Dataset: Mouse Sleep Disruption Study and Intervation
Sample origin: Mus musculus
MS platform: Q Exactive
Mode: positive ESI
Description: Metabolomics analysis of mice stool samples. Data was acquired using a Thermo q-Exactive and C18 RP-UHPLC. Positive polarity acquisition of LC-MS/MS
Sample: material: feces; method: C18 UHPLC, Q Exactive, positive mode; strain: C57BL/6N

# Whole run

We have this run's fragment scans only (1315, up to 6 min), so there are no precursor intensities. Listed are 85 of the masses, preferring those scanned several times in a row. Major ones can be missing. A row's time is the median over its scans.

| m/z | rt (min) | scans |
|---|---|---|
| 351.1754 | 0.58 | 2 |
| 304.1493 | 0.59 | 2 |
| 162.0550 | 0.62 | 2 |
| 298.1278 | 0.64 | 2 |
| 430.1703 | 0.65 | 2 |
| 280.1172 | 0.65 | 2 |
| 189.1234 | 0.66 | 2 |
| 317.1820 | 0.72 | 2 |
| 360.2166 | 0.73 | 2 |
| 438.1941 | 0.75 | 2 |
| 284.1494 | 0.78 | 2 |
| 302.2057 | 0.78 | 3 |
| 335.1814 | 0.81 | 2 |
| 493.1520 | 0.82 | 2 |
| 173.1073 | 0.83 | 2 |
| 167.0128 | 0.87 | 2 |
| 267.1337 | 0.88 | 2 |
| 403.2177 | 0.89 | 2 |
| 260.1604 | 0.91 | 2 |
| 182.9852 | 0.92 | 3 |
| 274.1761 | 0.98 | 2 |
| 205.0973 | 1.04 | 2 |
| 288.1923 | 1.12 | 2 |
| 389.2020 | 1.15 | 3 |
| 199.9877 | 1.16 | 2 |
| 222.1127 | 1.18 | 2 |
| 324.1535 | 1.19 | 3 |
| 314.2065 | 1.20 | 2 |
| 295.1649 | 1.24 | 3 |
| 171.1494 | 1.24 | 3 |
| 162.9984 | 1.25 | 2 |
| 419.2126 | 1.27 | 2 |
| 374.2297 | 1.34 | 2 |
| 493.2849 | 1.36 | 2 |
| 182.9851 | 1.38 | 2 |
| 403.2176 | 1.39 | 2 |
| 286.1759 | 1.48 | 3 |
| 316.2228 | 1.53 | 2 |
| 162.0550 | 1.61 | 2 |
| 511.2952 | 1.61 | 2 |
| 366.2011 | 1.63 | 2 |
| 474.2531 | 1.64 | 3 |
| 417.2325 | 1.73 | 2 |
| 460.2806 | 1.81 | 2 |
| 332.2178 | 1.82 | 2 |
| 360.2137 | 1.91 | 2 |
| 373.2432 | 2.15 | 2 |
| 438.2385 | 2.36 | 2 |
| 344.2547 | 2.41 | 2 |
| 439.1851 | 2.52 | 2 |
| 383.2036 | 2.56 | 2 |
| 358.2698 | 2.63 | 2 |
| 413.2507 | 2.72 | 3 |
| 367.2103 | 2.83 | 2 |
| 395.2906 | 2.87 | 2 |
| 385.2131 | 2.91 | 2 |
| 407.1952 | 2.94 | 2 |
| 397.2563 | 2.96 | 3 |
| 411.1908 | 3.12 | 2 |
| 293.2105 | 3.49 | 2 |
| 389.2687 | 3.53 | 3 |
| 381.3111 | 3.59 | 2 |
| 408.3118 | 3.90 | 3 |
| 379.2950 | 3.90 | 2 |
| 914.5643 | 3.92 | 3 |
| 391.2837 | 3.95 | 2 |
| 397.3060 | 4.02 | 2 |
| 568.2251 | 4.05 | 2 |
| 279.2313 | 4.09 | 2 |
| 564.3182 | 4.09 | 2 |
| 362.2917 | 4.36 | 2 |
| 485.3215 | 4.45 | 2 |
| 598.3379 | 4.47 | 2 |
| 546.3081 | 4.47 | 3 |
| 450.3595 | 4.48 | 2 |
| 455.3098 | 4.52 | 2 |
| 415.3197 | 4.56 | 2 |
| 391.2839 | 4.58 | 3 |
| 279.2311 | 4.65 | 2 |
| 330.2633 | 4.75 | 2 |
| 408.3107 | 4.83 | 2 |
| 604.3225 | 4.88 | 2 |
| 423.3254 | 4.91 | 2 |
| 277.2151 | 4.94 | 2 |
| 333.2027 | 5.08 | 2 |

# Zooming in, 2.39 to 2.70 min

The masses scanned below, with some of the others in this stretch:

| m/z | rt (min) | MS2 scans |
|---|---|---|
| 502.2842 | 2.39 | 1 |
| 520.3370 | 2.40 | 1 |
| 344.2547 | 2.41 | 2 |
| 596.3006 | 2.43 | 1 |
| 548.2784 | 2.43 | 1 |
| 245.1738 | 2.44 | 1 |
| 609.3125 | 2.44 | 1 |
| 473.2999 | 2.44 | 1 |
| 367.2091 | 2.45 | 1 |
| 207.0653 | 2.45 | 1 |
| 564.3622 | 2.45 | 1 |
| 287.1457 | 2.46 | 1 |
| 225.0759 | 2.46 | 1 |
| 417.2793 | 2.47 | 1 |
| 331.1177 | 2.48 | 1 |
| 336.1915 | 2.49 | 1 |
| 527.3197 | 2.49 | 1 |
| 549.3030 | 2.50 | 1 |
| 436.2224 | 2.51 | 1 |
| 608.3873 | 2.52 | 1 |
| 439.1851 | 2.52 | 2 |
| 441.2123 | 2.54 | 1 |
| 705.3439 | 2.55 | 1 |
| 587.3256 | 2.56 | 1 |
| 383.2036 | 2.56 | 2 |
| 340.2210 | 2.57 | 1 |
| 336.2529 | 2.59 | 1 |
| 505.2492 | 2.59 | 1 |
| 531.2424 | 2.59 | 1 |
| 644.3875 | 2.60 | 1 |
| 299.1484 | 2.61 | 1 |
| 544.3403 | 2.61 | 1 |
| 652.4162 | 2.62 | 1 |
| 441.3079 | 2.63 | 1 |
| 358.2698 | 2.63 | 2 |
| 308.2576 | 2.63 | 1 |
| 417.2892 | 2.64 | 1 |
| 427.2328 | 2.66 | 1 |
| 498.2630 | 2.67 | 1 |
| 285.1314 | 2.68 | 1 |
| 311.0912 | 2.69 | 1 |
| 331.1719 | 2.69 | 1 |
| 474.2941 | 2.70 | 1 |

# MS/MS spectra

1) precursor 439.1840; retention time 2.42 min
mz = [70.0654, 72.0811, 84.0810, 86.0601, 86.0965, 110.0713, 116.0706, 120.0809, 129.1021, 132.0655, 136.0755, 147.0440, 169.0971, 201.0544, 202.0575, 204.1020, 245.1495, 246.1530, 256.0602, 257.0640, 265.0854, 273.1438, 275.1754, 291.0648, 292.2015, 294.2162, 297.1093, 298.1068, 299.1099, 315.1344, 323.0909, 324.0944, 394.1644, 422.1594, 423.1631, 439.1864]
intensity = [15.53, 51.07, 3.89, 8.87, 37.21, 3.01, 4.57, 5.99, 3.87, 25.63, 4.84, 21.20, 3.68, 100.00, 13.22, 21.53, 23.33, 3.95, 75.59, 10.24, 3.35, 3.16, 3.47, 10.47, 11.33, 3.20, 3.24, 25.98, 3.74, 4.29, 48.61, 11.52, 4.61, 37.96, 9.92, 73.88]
Likely formula C24H26N2O6 ([M+H]+, ion C24H27N2O6+).
Fragment ions:
- 70.0654 C4H8N+
- 72.0811 C4H10N+
- 86.0601 C4H8NO+
- 86.0965 C5H12N+
- 116.0706 C5H10NO2+
- 120.0809 C8H10N+
- 132.0655 C5H10NO3+
- 136.0755 C8H10NO+
- 147.0440 C9H7O2+
- 201.0544 C12H9O3+
- 204.1020 C12H14NO2+
- 256.0602 C14H10NO4+
- 291.0648 C18H11O4+
- 298.1068 C17H16NO4+
- 315.1344 C17H19N2O4+
- 323.0909 C19H15O5+
- 394.1644 C23H24NO5+ loss of CH3NO
- 422.1594 C24H24NO6+ loss of NH3
- 439.1864 C24H27N2O6+ (precursor)

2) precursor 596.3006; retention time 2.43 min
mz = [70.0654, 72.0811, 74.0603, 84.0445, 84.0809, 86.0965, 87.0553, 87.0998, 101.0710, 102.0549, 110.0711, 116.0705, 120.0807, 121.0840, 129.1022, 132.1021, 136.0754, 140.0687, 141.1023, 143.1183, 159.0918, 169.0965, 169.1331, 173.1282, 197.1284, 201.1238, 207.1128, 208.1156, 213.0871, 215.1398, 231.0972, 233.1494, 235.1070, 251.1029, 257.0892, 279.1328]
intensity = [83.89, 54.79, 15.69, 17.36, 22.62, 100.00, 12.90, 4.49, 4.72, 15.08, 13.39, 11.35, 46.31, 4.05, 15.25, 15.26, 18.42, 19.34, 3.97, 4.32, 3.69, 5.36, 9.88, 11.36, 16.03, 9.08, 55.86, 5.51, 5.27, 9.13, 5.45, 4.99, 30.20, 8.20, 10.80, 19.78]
By mass alone: 120.0807 C8H10N+, 116.0705 C5H10NO2+, 102.0549 C4H8NO2+, 87.0553 C3H7N2O+, 86.0965 C5H12N+, 84.0809 C5H10N+, 84.0445 C4H6NO+, 74.0603 C3H8NO+, 72.0811 C4H10N+, 70.0654 C4H8N+. Formula: undetermined. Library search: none.

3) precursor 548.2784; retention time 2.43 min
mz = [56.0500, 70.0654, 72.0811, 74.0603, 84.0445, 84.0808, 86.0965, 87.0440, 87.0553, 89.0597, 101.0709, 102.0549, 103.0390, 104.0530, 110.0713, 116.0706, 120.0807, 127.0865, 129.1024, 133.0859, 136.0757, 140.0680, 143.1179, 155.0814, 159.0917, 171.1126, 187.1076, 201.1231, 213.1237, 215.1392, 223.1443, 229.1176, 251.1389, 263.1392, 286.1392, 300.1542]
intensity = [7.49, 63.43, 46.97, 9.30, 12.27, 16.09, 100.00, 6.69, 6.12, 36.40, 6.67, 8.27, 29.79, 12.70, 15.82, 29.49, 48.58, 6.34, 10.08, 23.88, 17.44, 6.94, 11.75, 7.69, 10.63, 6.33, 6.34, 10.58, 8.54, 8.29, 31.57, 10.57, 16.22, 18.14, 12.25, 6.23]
By mass alone: 159.0917 C10H11N2+, 120.0807 C8H10N+, 116.0706 C5H10NO2+, 103.0390 C4H7O3+, 102.0549 C4H8NO2+, 101.0709 C4H9N2O+, 89.0597 C4H9O2+, 87.0553 C3H7N2O+, 87.0440 C4H7O2+, 86.0965 C5H12N+, 84.0808 C5H10N+, 84.0445 C4H6NO+, 74.0603 C3H8NO+, 72.0811 C4H10N+, 70.0654 C4H8N+, 56.0500 C3H6N+. Formula: undetermined. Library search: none.

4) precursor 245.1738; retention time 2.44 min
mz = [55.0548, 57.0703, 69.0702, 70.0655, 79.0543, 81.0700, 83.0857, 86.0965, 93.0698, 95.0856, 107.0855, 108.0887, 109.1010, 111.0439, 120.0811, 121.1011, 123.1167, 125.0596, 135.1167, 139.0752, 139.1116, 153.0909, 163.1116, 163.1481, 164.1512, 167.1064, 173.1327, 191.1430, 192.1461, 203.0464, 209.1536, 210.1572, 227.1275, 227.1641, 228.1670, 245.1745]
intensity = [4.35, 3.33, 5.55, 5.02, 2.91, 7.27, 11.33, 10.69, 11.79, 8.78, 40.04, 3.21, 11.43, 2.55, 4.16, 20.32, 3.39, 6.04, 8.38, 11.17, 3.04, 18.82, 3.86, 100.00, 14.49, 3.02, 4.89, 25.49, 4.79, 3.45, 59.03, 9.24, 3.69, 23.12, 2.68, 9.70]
Mass differences fit H2O to 227.1641, 2 H2O to 209.1536, 3 H2O to 191.1430. By mass alone: 109.1010 C8H13+, 95.0856 C7H11+, 86.0965 C5H12N+, 83.0857 C6H11+, 81.0700 C6H9+, 70.0655 C4H8N+, 69.0702 C5H9+. Formula: undetermined. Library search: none.

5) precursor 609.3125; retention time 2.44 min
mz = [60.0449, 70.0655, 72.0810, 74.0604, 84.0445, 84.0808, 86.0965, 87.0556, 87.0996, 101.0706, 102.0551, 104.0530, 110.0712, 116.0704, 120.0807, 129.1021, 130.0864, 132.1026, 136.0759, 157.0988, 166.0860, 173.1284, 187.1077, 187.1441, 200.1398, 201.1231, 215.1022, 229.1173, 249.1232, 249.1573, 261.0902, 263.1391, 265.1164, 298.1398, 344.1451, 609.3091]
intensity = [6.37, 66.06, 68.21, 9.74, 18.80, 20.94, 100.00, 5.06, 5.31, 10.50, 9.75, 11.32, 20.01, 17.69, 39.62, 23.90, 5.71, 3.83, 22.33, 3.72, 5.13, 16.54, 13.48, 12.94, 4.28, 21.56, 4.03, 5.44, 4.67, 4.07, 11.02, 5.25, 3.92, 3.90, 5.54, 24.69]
Tentative composition C29H45N4O10+. A better scan would help confirm this.
Fragment ions:
- 60.0449 C2H6NO+
- 70.0655 C4H8N+
- 72.0810 C4H10N+
- 74.0604 C3H8NO+
- 84.0445 C4H6NO+
- 84.0808 C5H10N+
- 86.0965 C5H12N+
- 87.0556 C3H7N2O+
- 101.0706 C4H9N2O+
- 102.0551 C4H8NO2+
- 110.0712 C5H8N3+
- 116.0704 C5H10NO2+
- 120.0807 C8H10N+
- 129.1021 C6H13N2O+
- 130.0864 C6H12NO2+
- 136.0759 C8H10NO+
- 166.0860 C9H12NO2+
- 173.1284 C8H17N2O2+
- 187.1077 C8H15N2O3+
- 187.1441 C9H19N2O2+
- 200.1398 C9H18N3O2+
- 201.1231 C9H17N2O3+
- 215.1022 C9H15N2O4+
- 229.1173 C10H17N2O4+
- 249.1232 C13H17N2O3+
- 261.0902 C18H13O2+
- 263.1391 C14H19N2O3+
- 344.1451 C14H22N3O7+
- 609.3091 C29H45N4O10+ (precursor)

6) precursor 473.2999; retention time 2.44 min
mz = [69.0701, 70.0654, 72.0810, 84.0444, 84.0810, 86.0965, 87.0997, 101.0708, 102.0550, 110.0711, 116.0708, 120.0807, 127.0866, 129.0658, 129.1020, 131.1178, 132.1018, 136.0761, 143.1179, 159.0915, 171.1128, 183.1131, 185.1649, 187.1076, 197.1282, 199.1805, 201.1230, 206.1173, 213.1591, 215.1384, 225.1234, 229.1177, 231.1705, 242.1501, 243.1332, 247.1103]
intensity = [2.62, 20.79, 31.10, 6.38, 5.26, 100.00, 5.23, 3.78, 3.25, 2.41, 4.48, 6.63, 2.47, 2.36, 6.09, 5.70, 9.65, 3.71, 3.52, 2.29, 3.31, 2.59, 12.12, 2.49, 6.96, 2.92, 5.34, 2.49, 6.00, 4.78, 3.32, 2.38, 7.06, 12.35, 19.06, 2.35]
Tentative composition C22H41N4O7+.
Fragment ions:
- 70.0654 C4H8N+
- 72.0810 C4H10N+
- 84.0444 C4H6NO+
- 84.0810 C5H10N+
- 86.0965 C5H12N+
- 116.0708 C5H10NO2+
- 120.0807 C8H10N+
- 129.1020 C6H13N2O+
- 131.1178 C6H15N2O+
- 132.1018 C6H14NO2+
- 185.1649 C10H21N2O+
- 197.1282 C10H17N2O2+
- 201.1230 C9H17N2O3+
- 213.1591 C11H21N2O2+
- 215.1384 C10H19N2O3+
- 231.1705 C11H23N2O3+
- 242.1501 C11H20N3O3+
- 243.1332 C11H19N2O4+

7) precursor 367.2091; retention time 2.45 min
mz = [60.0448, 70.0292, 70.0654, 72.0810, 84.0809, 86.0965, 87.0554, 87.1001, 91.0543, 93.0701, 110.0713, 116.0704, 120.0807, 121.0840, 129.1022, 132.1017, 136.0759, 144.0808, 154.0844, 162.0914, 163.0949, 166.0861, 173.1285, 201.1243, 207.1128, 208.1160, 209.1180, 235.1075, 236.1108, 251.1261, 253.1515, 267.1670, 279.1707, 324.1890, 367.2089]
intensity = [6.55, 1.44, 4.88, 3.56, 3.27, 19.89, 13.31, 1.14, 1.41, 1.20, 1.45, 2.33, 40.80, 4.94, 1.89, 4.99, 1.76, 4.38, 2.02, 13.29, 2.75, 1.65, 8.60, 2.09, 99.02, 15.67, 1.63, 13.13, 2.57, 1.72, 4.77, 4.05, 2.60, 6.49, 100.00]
By mass alone: 120.0807 C8H10N+, 87.0554 C3H7N2O+, 86.0965 C5H12N+, 60.0448 C2H6NO+. Formula: undetermined. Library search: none.

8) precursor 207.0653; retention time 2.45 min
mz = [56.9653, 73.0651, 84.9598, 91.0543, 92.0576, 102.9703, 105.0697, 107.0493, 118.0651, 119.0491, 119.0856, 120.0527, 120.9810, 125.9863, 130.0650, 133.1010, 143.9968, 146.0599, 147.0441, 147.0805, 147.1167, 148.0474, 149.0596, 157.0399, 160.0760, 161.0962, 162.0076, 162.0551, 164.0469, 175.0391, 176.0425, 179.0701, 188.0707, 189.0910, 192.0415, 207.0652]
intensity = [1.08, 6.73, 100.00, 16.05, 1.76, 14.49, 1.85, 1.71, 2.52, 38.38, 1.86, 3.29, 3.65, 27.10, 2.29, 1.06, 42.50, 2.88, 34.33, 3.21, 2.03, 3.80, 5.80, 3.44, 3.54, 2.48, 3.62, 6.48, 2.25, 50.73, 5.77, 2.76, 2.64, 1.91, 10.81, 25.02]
Tentatively Sinapic acid, COc1cc(C=CC(=O)O)cc(OC)c1O (C11H12O5, [M+H-H2O]+). Much of the strong signal is not assigned to this ion.

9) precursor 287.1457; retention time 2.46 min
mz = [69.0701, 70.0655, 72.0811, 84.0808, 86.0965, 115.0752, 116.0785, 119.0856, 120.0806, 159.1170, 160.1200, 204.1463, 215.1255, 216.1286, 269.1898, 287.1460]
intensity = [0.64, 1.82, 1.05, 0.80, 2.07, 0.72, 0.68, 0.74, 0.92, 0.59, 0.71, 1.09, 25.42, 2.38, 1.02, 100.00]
Likely formula C12H24O6 ([M+Na]+, ion C12H24NaO6+). Class: Carboxylic acids and derivatives.
Possible structures for C12H24O6 [M+Na]+ (probability):
- 3-[2-[2-(2-propoxyethoxy)ethoxy]ethoxy]propanoic acid, CCCOCCOCCOCCOCCC(=O)O, p=41%
- CC(O)COC(C)COC(C)COC(C)C(=O)O (in silico), p=4%
- other, p=55%
Fragment ions:
- 215.1255 C9H20NaO4+ loss of C3H4O2
- 287.1460 C12H24NaO6+ (precursor)

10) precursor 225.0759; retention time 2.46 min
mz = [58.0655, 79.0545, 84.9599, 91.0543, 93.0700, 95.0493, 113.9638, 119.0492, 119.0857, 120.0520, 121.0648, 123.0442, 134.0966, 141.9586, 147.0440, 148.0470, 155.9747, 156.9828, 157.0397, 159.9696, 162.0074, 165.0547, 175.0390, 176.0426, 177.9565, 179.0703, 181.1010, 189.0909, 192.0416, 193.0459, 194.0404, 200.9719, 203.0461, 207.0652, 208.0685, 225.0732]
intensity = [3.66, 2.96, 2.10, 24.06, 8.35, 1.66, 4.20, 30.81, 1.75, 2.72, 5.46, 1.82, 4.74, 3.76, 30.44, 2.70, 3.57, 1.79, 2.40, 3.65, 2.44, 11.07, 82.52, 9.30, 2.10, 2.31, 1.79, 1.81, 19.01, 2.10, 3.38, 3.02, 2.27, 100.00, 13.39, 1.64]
Comes out with scan 8, and the two masses fit one molecule, C11H12O5, as [M+H-H2O]+ there and [M+H]+ here. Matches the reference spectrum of Sinapic acid. Formula C11H12O5, ion [M+H]+, structure COc1cc(C=CC(=O)O)cc(OC)c1O. Class: Phenylpropanoids and polyketides > Cinnamic acids and derivatives.
Fragment ions:
- 91.0543 C7H7+ benzyl/tropylium
- 93.0700 C7H9+
- 119.0492 C8H7O+
- 147.0440 C9H7O2+ coumaroyl acylium
- 165.0547 C9H9O3+ loss of C2H4O2
- 175.0390 C10H7O3+
- 179.0703 C10H11O3+ loss of CH2O2
- 192.0416 C10H8O4+•
- 207.0652 C11H11O4+ loss of H2O
- 225.0732 C11H13O5+ (precursor)

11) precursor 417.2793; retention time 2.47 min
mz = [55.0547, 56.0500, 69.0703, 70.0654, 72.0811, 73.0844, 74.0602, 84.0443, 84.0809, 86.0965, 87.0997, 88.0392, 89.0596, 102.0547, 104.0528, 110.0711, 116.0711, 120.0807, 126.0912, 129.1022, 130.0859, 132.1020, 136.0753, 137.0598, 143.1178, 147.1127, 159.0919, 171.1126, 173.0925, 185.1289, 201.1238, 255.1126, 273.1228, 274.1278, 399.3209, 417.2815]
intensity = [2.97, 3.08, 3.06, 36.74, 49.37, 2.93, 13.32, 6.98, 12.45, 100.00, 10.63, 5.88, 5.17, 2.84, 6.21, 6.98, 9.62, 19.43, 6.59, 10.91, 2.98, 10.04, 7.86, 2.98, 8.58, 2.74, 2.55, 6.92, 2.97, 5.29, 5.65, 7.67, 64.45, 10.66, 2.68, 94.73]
By mass alone: 120.0807 C8H10N+, 116.0711 C5H10NO2+, 89.0596 C4H9O2+, 88.0392 C3H6NO2+, 86.0965 C5H12N+, 84.0809 C5H10N+, 84.0443 C4H6NO+, 74.0602 C3H8NO+, 72.0811 C4H10N+, 70.0654 C4H8N+. Formula: undetermined. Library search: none.

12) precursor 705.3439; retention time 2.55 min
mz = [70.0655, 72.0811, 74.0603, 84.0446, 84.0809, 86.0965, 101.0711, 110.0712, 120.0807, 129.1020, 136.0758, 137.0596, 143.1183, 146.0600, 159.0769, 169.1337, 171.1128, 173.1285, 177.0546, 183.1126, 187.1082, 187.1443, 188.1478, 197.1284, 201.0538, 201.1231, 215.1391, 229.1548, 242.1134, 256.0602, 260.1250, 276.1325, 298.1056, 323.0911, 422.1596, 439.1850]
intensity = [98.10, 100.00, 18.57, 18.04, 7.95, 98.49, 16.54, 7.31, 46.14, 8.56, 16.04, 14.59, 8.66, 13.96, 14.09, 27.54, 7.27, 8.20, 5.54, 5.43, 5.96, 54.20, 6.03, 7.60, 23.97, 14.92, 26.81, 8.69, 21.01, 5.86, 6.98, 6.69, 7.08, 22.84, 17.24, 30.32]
By mass alone: 143.1183 C7H15N2O+, 120.0807 C8H10N+, 101.0711 C4H9N2O+, 86.0965 C5H12N+, 84.0809 C5H10N+, 84.0446 C4H6NO+, 74.0603 C3H8NO+, 72.0811 C4H10N+, 70.0655 C4H8N+. Formula: undetermined. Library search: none.

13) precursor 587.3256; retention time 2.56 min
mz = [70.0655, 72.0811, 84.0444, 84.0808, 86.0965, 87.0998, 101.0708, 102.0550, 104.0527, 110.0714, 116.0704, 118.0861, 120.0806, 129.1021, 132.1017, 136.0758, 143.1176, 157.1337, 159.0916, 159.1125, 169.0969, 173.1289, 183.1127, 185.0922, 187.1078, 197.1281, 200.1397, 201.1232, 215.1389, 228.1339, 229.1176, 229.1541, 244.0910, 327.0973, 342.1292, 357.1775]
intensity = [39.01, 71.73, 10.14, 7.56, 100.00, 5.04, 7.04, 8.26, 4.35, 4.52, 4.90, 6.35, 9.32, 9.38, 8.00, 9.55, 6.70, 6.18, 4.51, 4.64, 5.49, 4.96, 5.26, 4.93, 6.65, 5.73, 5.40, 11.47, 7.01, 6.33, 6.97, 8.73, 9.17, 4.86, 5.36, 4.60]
By mass alone: 120.0806 C8H10N+, 118.0861 C5H12NO2+, 102.0550 C4H8NO2+, 101.0708 C4H9N2O+, 86.0965 C5H12N+, 84.0808 C5H10N+, 84.0444 C4H6NO+, 72.0811 C4H10N+, 70.0655 C4H8N+. Formula: undetermined. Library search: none.

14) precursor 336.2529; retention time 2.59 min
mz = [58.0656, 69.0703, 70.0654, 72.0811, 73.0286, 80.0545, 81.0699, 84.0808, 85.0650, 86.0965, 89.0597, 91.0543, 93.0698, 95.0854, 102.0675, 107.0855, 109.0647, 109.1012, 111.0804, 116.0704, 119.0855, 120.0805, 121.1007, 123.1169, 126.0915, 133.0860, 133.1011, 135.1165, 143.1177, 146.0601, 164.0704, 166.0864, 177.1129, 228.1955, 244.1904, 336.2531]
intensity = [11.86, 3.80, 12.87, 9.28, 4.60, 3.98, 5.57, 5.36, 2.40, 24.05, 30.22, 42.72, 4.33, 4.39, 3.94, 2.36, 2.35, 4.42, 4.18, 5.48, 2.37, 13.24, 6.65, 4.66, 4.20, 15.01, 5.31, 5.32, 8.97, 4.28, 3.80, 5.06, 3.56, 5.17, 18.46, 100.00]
Tentative composition C20H34NO3+.
Fragment ions:
- 58.0656 C3H8N+
- 69.0703 C5H9+
- 70.0654 C4H8N+
- 72.0811 C4H10N+
- 73.0286 C3H5O2+
- 81.0699 C6H9+
- 84.0808 C5H10N+
- 85.0650 C5H9O+
- 86.0965 C5H12N+
- 91.0543 C7H7+
- 93.0698 C7H9+
- 95.0854 C7H11+
- 107.0855 C8H11+
- 109.0647 C7H9O+
- 109.1012 C8H13+
- 111.0804 C7H11O+
- 116.0704 C5H10NO2+
- 119.0855 C9H11+
- 120.0805 C8H10N+
- 121.1007 C9H13+
- 123.1169 C9H15+
- 126.0915 C7H12NO+
- 133.1011 C10H13+
- 135.1165 C10H15+
- 146.0601 C9H8NO+
- 164.0704 C9H10NO2+
- 166.0864 C9H12NO2+
- 228.1955 C13H26NO2+
- 244.1904 C13H26NO3+ loss of C7H8
- 336.2531 C20H34NO3+ (precursor)

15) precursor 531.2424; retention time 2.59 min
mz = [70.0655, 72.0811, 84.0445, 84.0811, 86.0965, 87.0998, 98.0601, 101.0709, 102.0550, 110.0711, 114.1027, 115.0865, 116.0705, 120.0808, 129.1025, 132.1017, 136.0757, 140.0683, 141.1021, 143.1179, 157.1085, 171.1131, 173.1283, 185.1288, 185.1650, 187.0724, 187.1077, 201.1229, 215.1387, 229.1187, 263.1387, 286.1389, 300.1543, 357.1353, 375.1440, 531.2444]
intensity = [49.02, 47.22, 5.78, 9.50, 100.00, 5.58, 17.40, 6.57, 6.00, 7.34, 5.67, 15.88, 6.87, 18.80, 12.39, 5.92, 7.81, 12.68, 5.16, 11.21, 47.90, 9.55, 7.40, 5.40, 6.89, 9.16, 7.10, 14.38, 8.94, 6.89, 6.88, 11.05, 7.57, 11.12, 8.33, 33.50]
The ion is C24H36N4NaO8+. Another ion of the same compound would help confirm this.
Fragment ions:
- 70.0655 C4H8N+
- 72.0811 C4H10N+
- 84.0445 C4H6NO+
- 84.0811 C5H10N+
- 86.0965 C5H12N+
- 98.0601 C5H8NO+
- 101.0709 C4H9N2O+
- 102.0550 C4H8NO2+
- 110.0711 C5H8N3+
- 114.1027 C5H12N3+
- 115.0865 C5H11N2O+
- 116.0705 C5H10NO2+
- 120.0808 C8H10N+
- 129.1025 C6H13N2O+
- 132.1017 C6H14NO2+
- 136.0757 C8H10NO+
- 140.0683 C5H11NNaO2+
- 141.1021 C7H13N2O+
- 143.1179 C7H15N2O+
- 157.1085 C6H13N4O+
- 171.1131 C8H15N2O2+
- 173.1283 C8H17N2O2+
- 185.1650 C10H21N2O+
- 187.1077 C8H15N2O3+
- 201.1229 C9H17N2O3+
- 215.1387 C10H19N2O3+
- 357.1353 C20H21O6+
- 531.2444 C24H36N4NaO8+ (precursor)

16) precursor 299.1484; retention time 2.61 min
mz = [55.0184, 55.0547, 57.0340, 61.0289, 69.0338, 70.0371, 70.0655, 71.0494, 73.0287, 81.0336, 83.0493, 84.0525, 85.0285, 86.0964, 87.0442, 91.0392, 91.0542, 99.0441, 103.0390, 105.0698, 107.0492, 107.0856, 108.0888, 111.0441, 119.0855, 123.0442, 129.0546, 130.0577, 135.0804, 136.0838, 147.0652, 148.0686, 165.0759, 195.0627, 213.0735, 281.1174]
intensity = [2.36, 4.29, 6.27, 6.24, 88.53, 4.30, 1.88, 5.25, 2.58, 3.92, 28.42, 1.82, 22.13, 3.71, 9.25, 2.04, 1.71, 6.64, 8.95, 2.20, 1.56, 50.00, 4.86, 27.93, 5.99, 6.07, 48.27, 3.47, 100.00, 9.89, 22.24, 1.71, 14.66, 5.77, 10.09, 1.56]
Likely formula C15H22O6 ([M+H]+, ion C15H23O6+).
Possible structures for C15H22O6 [M+H]+ (probability):
- Cc1ccc(C2OCC(O)C(C(O)C(O)CO)O2)cc1C, p=14%
- Cc1ccc(C2OC(CO)C(O)C(C(O)CO)O2)cc1C, p=11%
- Cc1ccc(C2OCC(O)C(C(O)C(O)CO)O2)c(C)c1, p=5%
- other, p=70%
Fragment ions:
- 55.0547 C4H7+
- 57.0340 C3H5O+
- 61.0289 C2H5O2+
- 69.0338 C4H5O+
- 71.0494 C4H7O+
- 83.0493 C5H7O+
- 85.0285 C4H5O2+
- 87.0442 C4H7O2+
- 99.0441 C5H7O2+
- 103.0390 C4H7O3+
- 107.0856 C8H11+
- 111.0441 C6H7O2+
- 119.0855 C9H11+
- 123.0442 C7H7O2+
- 129.0546 C6H9O3+
- 135.0804 C9H11O+
- 147.0652 C6H11O4+
- 165.0759 C6H13O5+

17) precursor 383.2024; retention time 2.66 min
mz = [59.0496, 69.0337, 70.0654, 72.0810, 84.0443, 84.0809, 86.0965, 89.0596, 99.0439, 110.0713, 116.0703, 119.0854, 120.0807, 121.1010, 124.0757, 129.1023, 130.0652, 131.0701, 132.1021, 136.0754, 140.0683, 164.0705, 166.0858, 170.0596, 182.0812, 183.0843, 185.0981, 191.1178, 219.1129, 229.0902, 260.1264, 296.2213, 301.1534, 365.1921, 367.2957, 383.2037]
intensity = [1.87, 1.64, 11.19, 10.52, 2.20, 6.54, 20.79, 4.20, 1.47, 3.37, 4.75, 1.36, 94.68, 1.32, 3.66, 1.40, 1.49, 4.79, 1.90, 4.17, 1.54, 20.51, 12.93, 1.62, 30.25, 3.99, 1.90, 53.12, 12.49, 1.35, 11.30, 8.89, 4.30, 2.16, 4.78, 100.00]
Tentative formulas, best first: C15H31N2O9+, score 0.51. Under C15H31N2O9+: peaks explained: 219.1129 C12H15N2O2+, 191.1178 C11H15N2O+, 182.0812 C9H12NO3+, 166.0858 C9H12NO2+, 164.0705 C9H10NO2+, 136.0754 C8H10NO+, 131.0701 C6H11O3+, 120.0807 C8H10N+, 116.0703 C5H10NO2+, 89.0596 C4H9O2+, 86.0965 C5H12N+, 84.0809 C5H10N+, 72.0810 C4H10N+, 70.0654 C4H8N+. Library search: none.

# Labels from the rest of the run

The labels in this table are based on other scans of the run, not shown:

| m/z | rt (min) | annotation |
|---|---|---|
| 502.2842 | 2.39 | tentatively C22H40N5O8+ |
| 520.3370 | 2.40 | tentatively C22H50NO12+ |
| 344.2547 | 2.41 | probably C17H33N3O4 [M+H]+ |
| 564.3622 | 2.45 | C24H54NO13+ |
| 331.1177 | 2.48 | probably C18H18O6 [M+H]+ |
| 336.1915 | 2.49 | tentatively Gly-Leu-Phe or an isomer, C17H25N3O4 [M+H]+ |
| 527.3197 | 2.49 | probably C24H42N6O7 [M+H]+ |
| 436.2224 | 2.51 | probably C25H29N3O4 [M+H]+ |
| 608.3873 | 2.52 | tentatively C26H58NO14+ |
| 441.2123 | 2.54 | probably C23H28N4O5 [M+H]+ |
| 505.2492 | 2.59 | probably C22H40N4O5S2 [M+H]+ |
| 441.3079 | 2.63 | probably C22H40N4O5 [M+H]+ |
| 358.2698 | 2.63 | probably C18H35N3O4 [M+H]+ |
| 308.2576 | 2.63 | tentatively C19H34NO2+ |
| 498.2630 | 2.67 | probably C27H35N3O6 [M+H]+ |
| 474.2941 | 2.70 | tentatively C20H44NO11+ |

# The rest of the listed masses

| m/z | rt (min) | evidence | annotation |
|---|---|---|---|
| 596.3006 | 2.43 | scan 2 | no label |
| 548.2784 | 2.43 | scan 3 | no label |
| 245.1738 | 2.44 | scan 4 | no label |
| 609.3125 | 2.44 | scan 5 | tentatively C29H45N4O10+ |
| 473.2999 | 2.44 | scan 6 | tentatively C22H41N4O7+ |
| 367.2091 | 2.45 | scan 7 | no label |
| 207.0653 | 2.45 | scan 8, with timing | probably [M+H-H2O]+ of the molecule that gives 225.0759 (putatively Sinapic acid) |
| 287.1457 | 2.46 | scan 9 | probably C12H24O6 [M+Na]+ |
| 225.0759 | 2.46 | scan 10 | putatively Sinapic acid, C11H12O5 [M+H]+ |
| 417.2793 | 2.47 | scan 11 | no label |
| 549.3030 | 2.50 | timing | probably [M+Na]+ of the molecule that gives 527.3197 (C24H42N6O7) |
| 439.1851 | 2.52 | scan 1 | probably C24H26N2O6 [M+H]+ |
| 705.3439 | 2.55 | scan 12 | no label |
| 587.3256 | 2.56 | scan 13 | no label |
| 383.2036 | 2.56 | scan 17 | no label |
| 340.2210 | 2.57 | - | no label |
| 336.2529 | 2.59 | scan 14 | tentatively C20H34NO3+ |
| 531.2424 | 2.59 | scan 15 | probably C24H36N4NaO8+ |
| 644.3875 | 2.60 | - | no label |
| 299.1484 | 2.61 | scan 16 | probably C15H22O6 [M+H]+ |
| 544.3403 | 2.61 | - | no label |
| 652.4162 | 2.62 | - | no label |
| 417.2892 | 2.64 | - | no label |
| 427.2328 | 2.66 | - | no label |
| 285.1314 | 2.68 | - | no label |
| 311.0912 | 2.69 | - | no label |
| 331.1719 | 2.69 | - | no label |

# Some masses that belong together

- At 2.46 min, 2 masses probably come from one molecule, putatively Sinapic acid (C11H12O5): 225.0759 [M+H]+ and 207.0653 [M+H-H2O]+.
- At 2.49 min, 2 masses probably come from one molecule, C24H42N6O7: 527.3197 [M+H]+ and 549.3030 [M+Na]+.